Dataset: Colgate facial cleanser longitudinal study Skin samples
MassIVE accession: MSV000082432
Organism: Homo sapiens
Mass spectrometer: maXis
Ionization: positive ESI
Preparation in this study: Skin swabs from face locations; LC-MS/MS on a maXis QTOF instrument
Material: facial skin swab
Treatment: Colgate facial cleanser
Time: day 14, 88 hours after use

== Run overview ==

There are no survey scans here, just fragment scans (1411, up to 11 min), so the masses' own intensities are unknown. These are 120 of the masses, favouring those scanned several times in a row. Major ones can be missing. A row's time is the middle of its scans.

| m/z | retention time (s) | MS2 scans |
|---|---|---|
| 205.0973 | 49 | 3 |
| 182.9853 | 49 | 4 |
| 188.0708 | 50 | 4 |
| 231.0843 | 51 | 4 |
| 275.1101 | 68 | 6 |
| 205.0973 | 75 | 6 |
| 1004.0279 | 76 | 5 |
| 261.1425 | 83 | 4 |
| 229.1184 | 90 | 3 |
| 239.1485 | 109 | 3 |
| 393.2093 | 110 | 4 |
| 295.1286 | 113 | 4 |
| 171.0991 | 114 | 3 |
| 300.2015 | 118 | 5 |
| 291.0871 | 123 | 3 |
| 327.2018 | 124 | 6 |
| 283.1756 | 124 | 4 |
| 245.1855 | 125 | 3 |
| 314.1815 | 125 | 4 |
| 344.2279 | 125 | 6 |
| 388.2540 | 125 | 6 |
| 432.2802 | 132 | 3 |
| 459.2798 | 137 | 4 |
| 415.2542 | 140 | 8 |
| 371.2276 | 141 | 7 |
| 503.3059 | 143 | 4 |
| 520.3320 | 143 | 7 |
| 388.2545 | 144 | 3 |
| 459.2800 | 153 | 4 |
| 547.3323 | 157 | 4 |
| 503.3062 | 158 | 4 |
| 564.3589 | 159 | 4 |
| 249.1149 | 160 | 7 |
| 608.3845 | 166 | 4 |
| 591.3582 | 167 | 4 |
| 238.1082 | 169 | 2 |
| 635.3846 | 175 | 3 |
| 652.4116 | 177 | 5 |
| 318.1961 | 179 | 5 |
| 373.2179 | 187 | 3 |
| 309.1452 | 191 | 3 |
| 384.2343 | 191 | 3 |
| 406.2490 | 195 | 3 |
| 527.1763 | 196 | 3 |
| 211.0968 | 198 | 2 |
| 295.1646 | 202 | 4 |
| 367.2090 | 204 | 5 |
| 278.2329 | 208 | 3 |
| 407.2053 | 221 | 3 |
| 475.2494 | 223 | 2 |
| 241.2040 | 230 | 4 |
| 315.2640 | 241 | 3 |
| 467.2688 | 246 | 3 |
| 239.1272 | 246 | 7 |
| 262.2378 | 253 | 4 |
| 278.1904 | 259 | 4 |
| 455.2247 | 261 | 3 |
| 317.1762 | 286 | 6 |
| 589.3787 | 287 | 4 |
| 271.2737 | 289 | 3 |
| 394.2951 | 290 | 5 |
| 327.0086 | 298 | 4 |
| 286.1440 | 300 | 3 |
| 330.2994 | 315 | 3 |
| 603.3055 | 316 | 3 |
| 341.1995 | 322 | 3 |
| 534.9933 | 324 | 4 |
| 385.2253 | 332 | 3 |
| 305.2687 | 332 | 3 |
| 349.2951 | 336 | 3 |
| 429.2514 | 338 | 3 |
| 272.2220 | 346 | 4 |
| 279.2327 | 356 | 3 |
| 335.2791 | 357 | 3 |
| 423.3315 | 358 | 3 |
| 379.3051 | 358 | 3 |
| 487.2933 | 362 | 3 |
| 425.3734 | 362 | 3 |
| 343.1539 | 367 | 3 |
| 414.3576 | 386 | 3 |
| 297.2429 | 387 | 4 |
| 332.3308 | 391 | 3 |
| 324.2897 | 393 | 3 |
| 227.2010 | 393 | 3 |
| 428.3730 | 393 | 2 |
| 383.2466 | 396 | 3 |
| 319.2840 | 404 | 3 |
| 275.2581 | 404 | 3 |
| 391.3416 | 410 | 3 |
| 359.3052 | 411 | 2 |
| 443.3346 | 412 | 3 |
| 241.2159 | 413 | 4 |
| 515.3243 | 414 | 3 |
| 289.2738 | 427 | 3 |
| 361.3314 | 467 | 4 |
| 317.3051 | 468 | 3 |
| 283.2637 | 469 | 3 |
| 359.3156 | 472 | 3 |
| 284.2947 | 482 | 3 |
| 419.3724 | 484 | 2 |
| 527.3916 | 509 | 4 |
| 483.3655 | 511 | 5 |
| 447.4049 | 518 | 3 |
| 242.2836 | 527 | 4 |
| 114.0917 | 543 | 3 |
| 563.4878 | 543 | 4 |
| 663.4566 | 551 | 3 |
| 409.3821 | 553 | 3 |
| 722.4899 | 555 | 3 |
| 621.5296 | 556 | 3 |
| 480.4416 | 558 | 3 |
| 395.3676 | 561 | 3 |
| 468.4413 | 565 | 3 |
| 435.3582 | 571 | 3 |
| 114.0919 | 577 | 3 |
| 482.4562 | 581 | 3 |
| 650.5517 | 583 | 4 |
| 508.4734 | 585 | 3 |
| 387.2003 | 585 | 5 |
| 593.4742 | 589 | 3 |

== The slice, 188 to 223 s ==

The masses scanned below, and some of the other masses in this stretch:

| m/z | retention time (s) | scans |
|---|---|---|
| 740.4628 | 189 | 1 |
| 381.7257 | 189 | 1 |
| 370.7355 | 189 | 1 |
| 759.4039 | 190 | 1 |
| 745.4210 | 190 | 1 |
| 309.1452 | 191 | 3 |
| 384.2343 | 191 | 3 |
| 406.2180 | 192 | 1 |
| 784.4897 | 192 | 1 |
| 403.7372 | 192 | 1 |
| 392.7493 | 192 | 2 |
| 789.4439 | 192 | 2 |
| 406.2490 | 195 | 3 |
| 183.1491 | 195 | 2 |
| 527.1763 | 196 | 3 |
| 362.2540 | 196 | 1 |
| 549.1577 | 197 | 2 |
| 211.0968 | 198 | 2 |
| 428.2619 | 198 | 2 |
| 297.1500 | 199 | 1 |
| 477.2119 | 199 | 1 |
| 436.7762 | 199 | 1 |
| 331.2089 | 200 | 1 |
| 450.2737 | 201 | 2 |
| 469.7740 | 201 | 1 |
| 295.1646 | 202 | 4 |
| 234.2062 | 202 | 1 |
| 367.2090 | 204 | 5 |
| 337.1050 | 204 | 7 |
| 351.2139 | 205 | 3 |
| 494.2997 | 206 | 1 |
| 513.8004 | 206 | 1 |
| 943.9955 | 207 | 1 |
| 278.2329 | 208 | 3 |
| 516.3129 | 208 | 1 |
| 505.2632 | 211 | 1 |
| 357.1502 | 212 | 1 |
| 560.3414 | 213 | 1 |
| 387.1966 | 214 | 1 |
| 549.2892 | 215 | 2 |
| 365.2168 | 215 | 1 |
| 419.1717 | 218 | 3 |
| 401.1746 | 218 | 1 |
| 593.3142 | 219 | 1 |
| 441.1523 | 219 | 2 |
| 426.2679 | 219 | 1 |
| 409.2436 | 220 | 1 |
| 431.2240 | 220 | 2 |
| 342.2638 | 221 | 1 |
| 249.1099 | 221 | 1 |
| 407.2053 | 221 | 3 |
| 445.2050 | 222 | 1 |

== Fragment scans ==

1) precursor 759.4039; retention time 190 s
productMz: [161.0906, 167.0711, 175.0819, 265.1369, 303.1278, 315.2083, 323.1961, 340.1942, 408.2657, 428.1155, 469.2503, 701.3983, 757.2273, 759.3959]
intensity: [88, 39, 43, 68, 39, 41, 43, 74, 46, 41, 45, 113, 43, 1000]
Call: Fragments with one fitting formula: 161.0906 C6H13N2O3+. No confident formula. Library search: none.

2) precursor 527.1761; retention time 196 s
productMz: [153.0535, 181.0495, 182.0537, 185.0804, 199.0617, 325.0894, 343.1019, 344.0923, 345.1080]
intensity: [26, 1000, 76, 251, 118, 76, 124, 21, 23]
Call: [M+H]+ of C24H30O13; a weak lead is COc1cc(C(=O)OCC2OC(Oc3cc(OC)c(OC)c(OC)c3)C(O)C(O)C2O)cc(OC)c1O or something close to it. Confidence 0.53. Likely class: Tannins.
Possible structures for C24H30O13 [M+H]+ (probability): COc1cc(C(=O)OCC2OC(Oc3cc(OC)c(OC)c(OC)c3)C(O)C(O)C2O)cc(OC)c1O: 0.12; COc1cc(OC)c(OC2OC(COC(=O)c3cc(OC)c(O)c(OC)c3)C(O)C(O)C2O)c(OC)c1 (in silico): 0.04; not listed: 0.84

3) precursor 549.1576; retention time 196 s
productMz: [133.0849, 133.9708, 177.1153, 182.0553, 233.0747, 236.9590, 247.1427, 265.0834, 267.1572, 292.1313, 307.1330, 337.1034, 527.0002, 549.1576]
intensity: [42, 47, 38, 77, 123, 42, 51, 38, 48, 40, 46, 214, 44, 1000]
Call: Elutes with scan 2, and the two masses fit one molecule, C24H30O13, as [M+H]+ there and [M+Na]+ here. The ion is then C24H30NaO13+.

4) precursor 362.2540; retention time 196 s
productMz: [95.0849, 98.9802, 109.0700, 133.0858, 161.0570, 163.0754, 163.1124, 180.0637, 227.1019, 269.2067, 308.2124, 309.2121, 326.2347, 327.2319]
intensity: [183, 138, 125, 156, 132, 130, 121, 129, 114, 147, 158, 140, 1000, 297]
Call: Neutral losses: 2 H2O to 326.2347. C18H36NO6+; most likely C18H35NO6 as [M+H]+. No structure assigned. This scan alone may not settle the call. Confidence 0.74.

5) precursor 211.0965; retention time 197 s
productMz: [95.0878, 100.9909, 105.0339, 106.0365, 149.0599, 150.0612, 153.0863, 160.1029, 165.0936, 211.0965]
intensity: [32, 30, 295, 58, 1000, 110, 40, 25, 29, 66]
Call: Fragments: 149.0599 C9H9O2+, 105.0339 C7H5O+. [M+H]+ of C11H14O4, probably 2-(2-Hydroxyethoxy)ethyl benzoate, O=C(OCCOCCO)c1ccccc1. Confidence 0.75. Likely class: Benzene and substituted derivatives.
Possible structures for C11H14O4 [M+H]+ (probability): 2-(2-Hydroxyethoxy)ethyl benzoate, O=C(OCCOCCO)c1ccccc1: 0.75; not listed: 0.25

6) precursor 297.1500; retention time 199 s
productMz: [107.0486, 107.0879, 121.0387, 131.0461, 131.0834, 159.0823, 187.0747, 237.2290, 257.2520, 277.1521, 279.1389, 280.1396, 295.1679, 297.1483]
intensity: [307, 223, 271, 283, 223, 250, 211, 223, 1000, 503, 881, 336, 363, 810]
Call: Neutral losses: H2O to 279.1389. Ion formula C19H21O3+; adduct and structure open. This scan alone may not settle the call. Much of the strong signal is not assigned to this ion.

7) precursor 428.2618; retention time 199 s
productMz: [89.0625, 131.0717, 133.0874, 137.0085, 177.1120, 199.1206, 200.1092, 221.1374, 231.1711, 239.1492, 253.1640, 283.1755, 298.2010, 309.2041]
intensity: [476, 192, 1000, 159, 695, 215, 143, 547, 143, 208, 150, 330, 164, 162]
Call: Tentative composition C22H38NO7+. This spectrum alone may not be enough to confirm it. Confidence 0.58.

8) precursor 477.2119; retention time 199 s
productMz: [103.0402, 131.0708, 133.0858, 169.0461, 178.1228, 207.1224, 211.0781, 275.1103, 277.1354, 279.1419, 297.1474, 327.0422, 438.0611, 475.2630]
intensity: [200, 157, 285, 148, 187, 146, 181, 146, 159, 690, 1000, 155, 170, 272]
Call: Neutral losses: C6H12O6 to 297.1474. Fragments: 297.1474 C19H21O3+, 279.1419 C12H23O7+, 133.0858 C6H13O3+, 131.0708 C6H11O3+. Tentative composition C25H33O9+. Confidence 0.84.

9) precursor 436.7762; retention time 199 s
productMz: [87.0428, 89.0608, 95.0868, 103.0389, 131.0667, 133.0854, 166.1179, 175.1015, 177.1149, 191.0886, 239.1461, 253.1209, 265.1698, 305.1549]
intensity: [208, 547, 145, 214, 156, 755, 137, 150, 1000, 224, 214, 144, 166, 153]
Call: Fragments with one fitting formula: 103.0389 C4H7O3+, 89.0608 C4H9O2+, 87.0428 C4H7O2+. No confident formula. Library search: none.

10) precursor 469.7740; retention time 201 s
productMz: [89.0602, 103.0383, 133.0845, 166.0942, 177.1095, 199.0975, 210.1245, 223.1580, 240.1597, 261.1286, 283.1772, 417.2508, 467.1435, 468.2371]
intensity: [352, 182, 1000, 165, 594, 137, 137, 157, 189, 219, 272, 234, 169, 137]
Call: Fragments with one fitting formula: 103.0383 C4H7O3+, 89.0602 C4H9O2+. No confident formula. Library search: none.

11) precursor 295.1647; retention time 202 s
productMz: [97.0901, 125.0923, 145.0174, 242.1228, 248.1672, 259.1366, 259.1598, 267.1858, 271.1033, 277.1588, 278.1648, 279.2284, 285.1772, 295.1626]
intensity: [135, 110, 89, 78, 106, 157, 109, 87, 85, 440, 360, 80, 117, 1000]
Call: Tentative composition C15H23N2O4+.

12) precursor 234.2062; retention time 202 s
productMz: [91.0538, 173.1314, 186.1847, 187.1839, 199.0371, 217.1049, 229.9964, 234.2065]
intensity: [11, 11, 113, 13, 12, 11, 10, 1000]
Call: C12H28NO3+; most likely C12H27NO3 as [M+H]+. No structure assigned. This scan alone may not settle the call. Confidence 0.77.
Possible structures for C12H27NO3 [M+H]+ (probability): N,N-bis(2-hydroxyethyl)octan-1-amine oxide, CCCCCCCC[N+]([O-])(CCO)CCO: 0.41; not listed: 0.59

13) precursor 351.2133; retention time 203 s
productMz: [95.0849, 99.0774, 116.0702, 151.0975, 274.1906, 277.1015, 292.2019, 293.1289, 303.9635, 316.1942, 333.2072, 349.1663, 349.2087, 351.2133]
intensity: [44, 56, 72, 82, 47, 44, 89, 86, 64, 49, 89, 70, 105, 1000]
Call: Tentative composition C20H31O5+. This scan alone may not settle the call.

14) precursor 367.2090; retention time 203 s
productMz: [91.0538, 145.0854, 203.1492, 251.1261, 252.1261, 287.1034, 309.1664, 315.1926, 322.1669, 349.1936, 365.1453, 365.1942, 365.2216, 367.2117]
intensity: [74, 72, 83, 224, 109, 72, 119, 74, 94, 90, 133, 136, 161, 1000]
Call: Tentative composition C18H32NaO6+. This scan alone may not settle the call.

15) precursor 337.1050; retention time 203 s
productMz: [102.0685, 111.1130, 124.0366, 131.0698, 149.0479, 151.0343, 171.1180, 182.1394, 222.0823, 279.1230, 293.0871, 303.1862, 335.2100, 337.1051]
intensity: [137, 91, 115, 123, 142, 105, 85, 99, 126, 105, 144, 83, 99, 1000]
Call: Ion formula C18H18NaO5+; adduct and structure open. Another ion of the same compound would help confirm this.

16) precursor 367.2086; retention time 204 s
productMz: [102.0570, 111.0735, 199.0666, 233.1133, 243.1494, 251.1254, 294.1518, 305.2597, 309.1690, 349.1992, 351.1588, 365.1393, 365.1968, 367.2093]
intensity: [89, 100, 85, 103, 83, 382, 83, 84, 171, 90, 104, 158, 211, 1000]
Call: Neutral losses: H2O to 349.1992. Assigned ions: 349.1992 C18H30NaO5+, 251.1254 C12H20NaO4+, 233.1133 C12H18NaO3+. Tentative composition C18H32NaO6+.

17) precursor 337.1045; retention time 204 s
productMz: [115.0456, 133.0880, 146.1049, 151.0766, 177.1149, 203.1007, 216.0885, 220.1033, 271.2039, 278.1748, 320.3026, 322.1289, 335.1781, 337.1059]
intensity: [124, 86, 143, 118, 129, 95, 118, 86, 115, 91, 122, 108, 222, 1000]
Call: Tentative composition C18H18NaO5+. Another ion of the same compound would help confirm this.

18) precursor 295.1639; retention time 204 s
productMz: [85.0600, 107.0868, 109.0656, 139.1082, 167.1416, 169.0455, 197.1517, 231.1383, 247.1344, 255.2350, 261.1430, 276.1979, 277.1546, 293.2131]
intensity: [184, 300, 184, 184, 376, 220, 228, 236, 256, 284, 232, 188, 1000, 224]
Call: Neutral losses: H2O to 277.1546. Fragments with one fitting formula: 109.0656 C7H9O+. No confident formula. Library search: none.

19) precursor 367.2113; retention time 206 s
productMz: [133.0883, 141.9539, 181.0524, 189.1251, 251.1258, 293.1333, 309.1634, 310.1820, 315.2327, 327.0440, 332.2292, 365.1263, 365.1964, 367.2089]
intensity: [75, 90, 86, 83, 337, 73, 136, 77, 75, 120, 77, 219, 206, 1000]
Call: Tentative composition C18H32NaO6+. This scan alone may not settle the call.

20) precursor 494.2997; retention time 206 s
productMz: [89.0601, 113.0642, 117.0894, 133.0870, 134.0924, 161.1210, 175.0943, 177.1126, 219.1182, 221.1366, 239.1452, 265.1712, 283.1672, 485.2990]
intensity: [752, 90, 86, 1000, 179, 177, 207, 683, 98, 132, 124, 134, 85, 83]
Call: Fragments with one fitting formula: 89.0601 C4H9O2+. No confident formula. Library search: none.

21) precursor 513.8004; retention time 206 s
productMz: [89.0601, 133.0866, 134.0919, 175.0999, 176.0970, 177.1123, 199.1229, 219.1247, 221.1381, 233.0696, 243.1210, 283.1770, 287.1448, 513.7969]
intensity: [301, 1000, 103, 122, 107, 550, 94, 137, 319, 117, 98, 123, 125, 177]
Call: Fragments with one fitting formula: 89.0601 C4H9O2+. No confident formula. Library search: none.

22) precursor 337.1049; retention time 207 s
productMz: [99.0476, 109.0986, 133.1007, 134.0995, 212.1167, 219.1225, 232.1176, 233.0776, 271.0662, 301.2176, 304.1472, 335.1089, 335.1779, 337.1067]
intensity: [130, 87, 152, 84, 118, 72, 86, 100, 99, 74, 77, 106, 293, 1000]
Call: Tentative composition C18H18NaO5+. Another ion of the same compound would help confirm this.

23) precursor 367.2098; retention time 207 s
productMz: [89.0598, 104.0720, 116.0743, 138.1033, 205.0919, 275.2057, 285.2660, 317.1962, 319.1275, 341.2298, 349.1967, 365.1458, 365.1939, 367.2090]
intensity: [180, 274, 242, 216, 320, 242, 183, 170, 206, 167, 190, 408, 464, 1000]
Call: Tentative composition C18H32NaO6+. This scan alone may not settle the call.

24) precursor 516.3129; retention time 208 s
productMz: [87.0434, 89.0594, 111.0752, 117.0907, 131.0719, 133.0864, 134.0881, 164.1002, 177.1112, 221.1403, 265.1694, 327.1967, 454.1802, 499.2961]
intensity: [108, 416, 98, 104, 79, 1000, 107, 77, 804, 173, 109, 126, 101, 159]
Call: Fragments with one fitting formula: 89.0594 C4H9O2+, 87.0434 C4H7O2+. No confident formula. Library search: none.

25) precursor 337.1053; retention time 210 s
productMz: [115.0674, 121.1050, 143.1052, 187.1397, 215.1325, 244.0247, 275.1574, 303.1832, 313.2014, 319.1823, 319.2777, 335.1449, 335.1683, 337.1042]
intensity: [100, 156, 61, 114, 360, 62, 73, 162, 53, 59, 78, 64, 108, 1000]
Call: Tentative composition C18H18NaO5+. Another ion of the same compound would help confirm this.

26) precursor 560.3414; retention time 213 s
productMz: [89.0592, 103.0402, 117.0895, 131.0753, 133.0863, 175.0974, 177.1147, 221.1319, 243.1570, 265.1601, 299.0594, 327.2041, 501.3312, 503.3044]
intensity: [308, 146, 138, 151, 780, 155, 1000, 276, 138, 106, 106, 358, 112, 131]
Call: Fragments with one fitting formula: 89.0592 C4H9O2+. Tentative formulas, best first: C28H50NO10+ 0.26. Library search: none.

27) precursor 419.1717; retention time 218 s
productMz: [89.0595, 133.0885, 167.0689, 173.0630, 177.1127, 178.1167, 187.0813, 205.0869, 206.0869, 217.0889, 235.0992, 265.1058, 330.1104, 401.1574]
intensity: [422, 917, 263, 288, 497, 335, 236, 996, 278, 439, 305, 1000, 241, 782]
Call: Ion formula C22H27O8+; adduct and structure open. This scan alone may not settle the call.

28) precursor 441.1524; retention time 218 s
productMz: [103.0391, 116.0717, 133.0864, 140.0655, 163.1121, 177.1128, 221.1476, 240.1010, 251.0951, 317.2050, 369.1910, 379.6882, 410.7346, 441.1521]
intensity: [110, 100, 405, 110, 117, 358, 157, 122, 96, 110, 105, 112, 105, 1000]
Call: Tentative composition C22H26NaO8+. This scan alone may not settle the call.

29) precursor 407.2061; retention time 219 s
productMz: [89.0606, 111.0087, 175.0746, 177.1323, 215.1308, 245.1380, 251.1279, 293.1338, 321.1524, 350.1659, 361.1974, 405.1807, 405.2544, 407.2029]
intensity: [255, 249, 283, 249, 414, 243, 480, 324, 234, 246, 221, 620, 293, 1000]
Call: Tentative composition C22H31O7+. This scan alone may not settle the call. Much of the strong signal is not assigned to this ion.

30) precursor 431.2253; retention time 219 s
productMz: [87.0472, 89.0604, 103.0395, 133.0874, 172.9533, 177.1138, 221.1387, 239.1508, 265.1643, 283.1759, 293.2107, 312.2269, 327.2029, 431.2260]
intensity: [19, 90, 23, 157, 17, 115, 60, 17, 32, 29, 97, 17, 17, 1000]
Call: C19H36NaO9+; most likely C19H36O9 as [M+Na]+. No structure assigned. Another ion of the same compound would help confirm this. Confidence 0.86.

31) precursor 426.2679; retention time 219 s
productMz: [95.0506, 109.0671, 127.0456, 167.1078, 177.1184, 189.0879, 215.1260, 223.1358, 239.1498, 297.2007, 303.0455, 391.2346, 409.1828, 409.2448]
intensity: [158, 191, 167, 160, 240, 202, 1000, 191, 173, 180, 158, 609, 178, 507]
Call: Elutes with scan 30, and the two masses fit one molecule, C19H36O9, as [M+Na]+ there and [M+NH4]+ here. The ion is then C19H40NO9+.

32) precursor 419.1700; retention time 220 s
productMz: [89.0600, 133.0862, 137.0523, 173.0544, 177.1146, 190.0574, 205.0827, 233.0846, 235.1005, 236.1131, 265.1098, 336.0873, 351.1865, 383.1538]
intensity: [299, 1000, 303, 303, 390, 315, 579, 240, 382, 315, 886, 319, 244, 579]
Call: Ion formula C22H27O8+; adduct and structure open. This scan alone may not settle the call. Much of the strong signal is not assigned to this ion.

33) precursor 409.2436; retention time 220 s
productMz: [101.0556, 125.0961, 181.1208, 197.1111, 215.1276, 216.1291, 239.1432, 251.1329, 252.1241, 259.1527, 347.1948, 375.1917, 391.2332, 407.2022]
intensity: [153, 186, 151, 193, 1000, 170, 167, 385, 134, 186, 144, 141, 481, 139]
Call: Appears at about the same time as scan 30, and the two masses fit one molecule, C19H36O9, as [M+Na]+ there and [M+H]+ here. That would make the ion C19H37O9+.

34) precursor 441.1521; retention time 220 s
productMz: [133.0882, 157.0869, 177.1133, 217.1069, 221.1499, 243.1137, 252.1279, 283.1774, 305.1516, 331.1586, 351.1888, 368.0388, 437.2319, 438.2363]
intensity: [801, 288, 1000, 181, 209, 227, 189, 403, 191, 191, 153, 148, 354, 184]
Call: Tentative composition C22H26NaO8+. This scan alone may not settle the call. Much of the strong signal is not assigned to this ion.

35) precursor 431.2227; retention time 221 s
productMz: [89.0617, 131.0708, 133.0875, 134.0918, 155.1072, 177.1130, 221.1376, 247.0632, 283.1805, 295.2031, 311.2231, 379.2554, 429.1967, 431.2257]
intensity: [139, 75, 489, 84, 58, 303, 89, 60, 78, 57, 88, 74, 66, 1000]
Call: Tentative composition C19H36NaO9+. Another ion of the same compound would help confirm this.

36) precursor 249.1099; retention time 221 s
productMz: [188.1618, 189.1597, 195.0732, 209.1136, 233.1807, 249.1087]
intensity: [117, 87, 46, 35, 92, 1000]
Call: Tentative composition C12H18NaO4+. This scan alone may not settle the call.

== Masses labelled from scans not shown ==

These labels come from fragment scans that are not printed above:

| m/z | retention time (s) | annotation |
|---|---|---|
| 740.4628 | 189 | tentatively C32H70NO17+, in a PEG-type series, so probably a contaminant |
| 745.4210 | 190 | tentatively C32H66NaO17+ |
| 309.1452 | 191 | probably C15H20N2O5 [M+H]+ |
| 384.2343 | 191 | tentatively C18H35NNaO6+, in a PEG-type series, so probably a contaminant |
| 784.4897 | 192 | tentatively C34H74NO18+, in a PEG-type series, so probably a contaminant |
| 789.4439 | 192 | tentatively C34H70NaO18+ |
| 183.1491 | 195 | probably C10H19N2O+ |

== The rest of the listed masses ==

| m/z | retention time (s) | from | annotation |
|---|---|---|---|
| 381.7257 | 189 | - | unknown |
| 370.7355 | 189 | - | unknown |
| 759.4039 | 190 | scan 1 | unknown |
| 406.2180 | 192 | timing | probably [M+2Na-H]+ of the molecule that gives 362.2540 (C18H35NO6) |
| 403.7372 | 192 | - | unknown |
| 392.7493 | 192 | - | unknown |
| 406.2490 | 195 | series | probably an ethoxylated polymer, one of a series 44.026 Da apart in neutral mass |
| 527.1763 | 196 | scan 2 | tentatively COc1cc(C(=O)OCC2OC(Oc3cc(OC)c(OC)c(OC)c3)C(O)C(O)C2O)cc(OC)c1O or an isomer, C24H30O13 [M+H]+ |
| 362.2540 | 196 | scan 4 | probably C18H35NO6 [M+H]+ |
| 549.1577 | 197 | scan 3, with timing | probably [M+Na]+ of the molecule that gives 527.1763 (C24H30O13) |
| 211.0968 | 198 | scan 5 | likely 2-(2-Hydroxyethoxy)ethyl benzoate, C11H14O4 [M+H]+, usually a lab contaminant |
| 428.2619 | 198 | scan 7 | tentatively C22H38NO7+, in a PEG-type series, so probably a contaminant |
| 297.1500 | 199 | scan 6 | probably C19H21O3+ (the spectrum may be mixed) |
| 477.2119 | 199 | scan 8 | tentatively C25H33O9+ |
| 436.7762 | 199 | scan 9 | unknown |
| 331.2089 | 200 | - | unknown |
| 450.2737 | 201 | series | probably an ethoxylated polymer, one of a series 44.026 Da apart in neutral mass |
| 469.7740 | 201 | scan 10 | unknown |
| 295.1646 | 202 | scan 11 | tentatively C15H23N2O4+ |
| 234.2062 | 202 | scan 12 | probably C12H27NO3 [M+H]+ |
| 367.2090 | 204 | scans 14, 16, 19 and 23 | tentatively C18H32NaO6+ |
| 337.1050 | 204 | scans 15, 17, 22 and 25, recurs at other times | probably C18H18NaO5+ (perhaps background, or a peak's tail) |
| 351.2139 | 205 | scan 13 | tentatively C20H31O5+ |
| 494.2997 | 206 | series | probably an ethoxylated polymer, one of a series 44.026 Da apart in neutral mass |
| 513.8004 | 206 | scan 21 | unknown |
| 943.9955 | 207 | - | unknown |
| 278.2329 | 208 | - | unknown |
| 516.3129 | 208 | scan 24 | unknown |
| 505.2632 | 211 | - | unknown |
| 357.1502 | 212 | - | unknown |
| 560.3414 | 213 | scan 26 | unknown |
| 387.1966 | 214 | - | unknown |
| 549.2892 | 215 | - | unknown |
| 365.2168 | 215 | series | probably an ethoxylated polymer, one of a series 44.026 Da apart in neutral mass |
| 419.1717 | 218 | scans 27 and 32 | probably C22H27O8+ |
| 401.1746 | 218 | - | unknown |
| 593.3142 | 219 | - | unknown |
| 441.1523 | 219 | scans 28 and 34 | tentatively C22H26NaO8+ |
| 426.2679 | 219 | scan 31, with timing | probably [M+NH4]+ of the molecule that gives 431.2240 (C19H36O9) |
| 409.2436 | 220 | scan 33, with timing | probably [M+H]+ of the molecule that gives 431.2240 (C19H36O9) |
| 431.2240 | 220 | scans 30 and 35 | probably C19H36O9 [M+Na]+ |
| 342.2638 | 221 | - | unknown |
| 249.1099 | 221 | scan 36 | tentatively C12H18NaO4+ |
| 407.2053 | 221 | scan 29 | tentatively C22H31O7+ (the spectrum may be mixed) |
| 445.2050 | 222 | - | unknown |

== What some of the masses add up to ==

- At 196 s, 2 masses probably come from one molecule, tentatively COc1cc(C(=O)OCC2OC(Oc3cc(OC)c(OC)c(OC)c3)C(O)C(O)C2O)cc(OC)c1O or an isomer (C24H30O13): 527.1763 [M+H]+ and 549.1577 [M+Na]+.
- At 196 s, 2 masses probably come from one molecule, C18H35NO6: 362.2540 [M+H]+ and 406.2180 [M+2Na-H]+.
- At 220 s, 3 masses probably come from one molecule, C19H36O9: 431.2240 [M+Na]+, 409.2436 [M+H]+ and 426.2679 [M+NH4]+.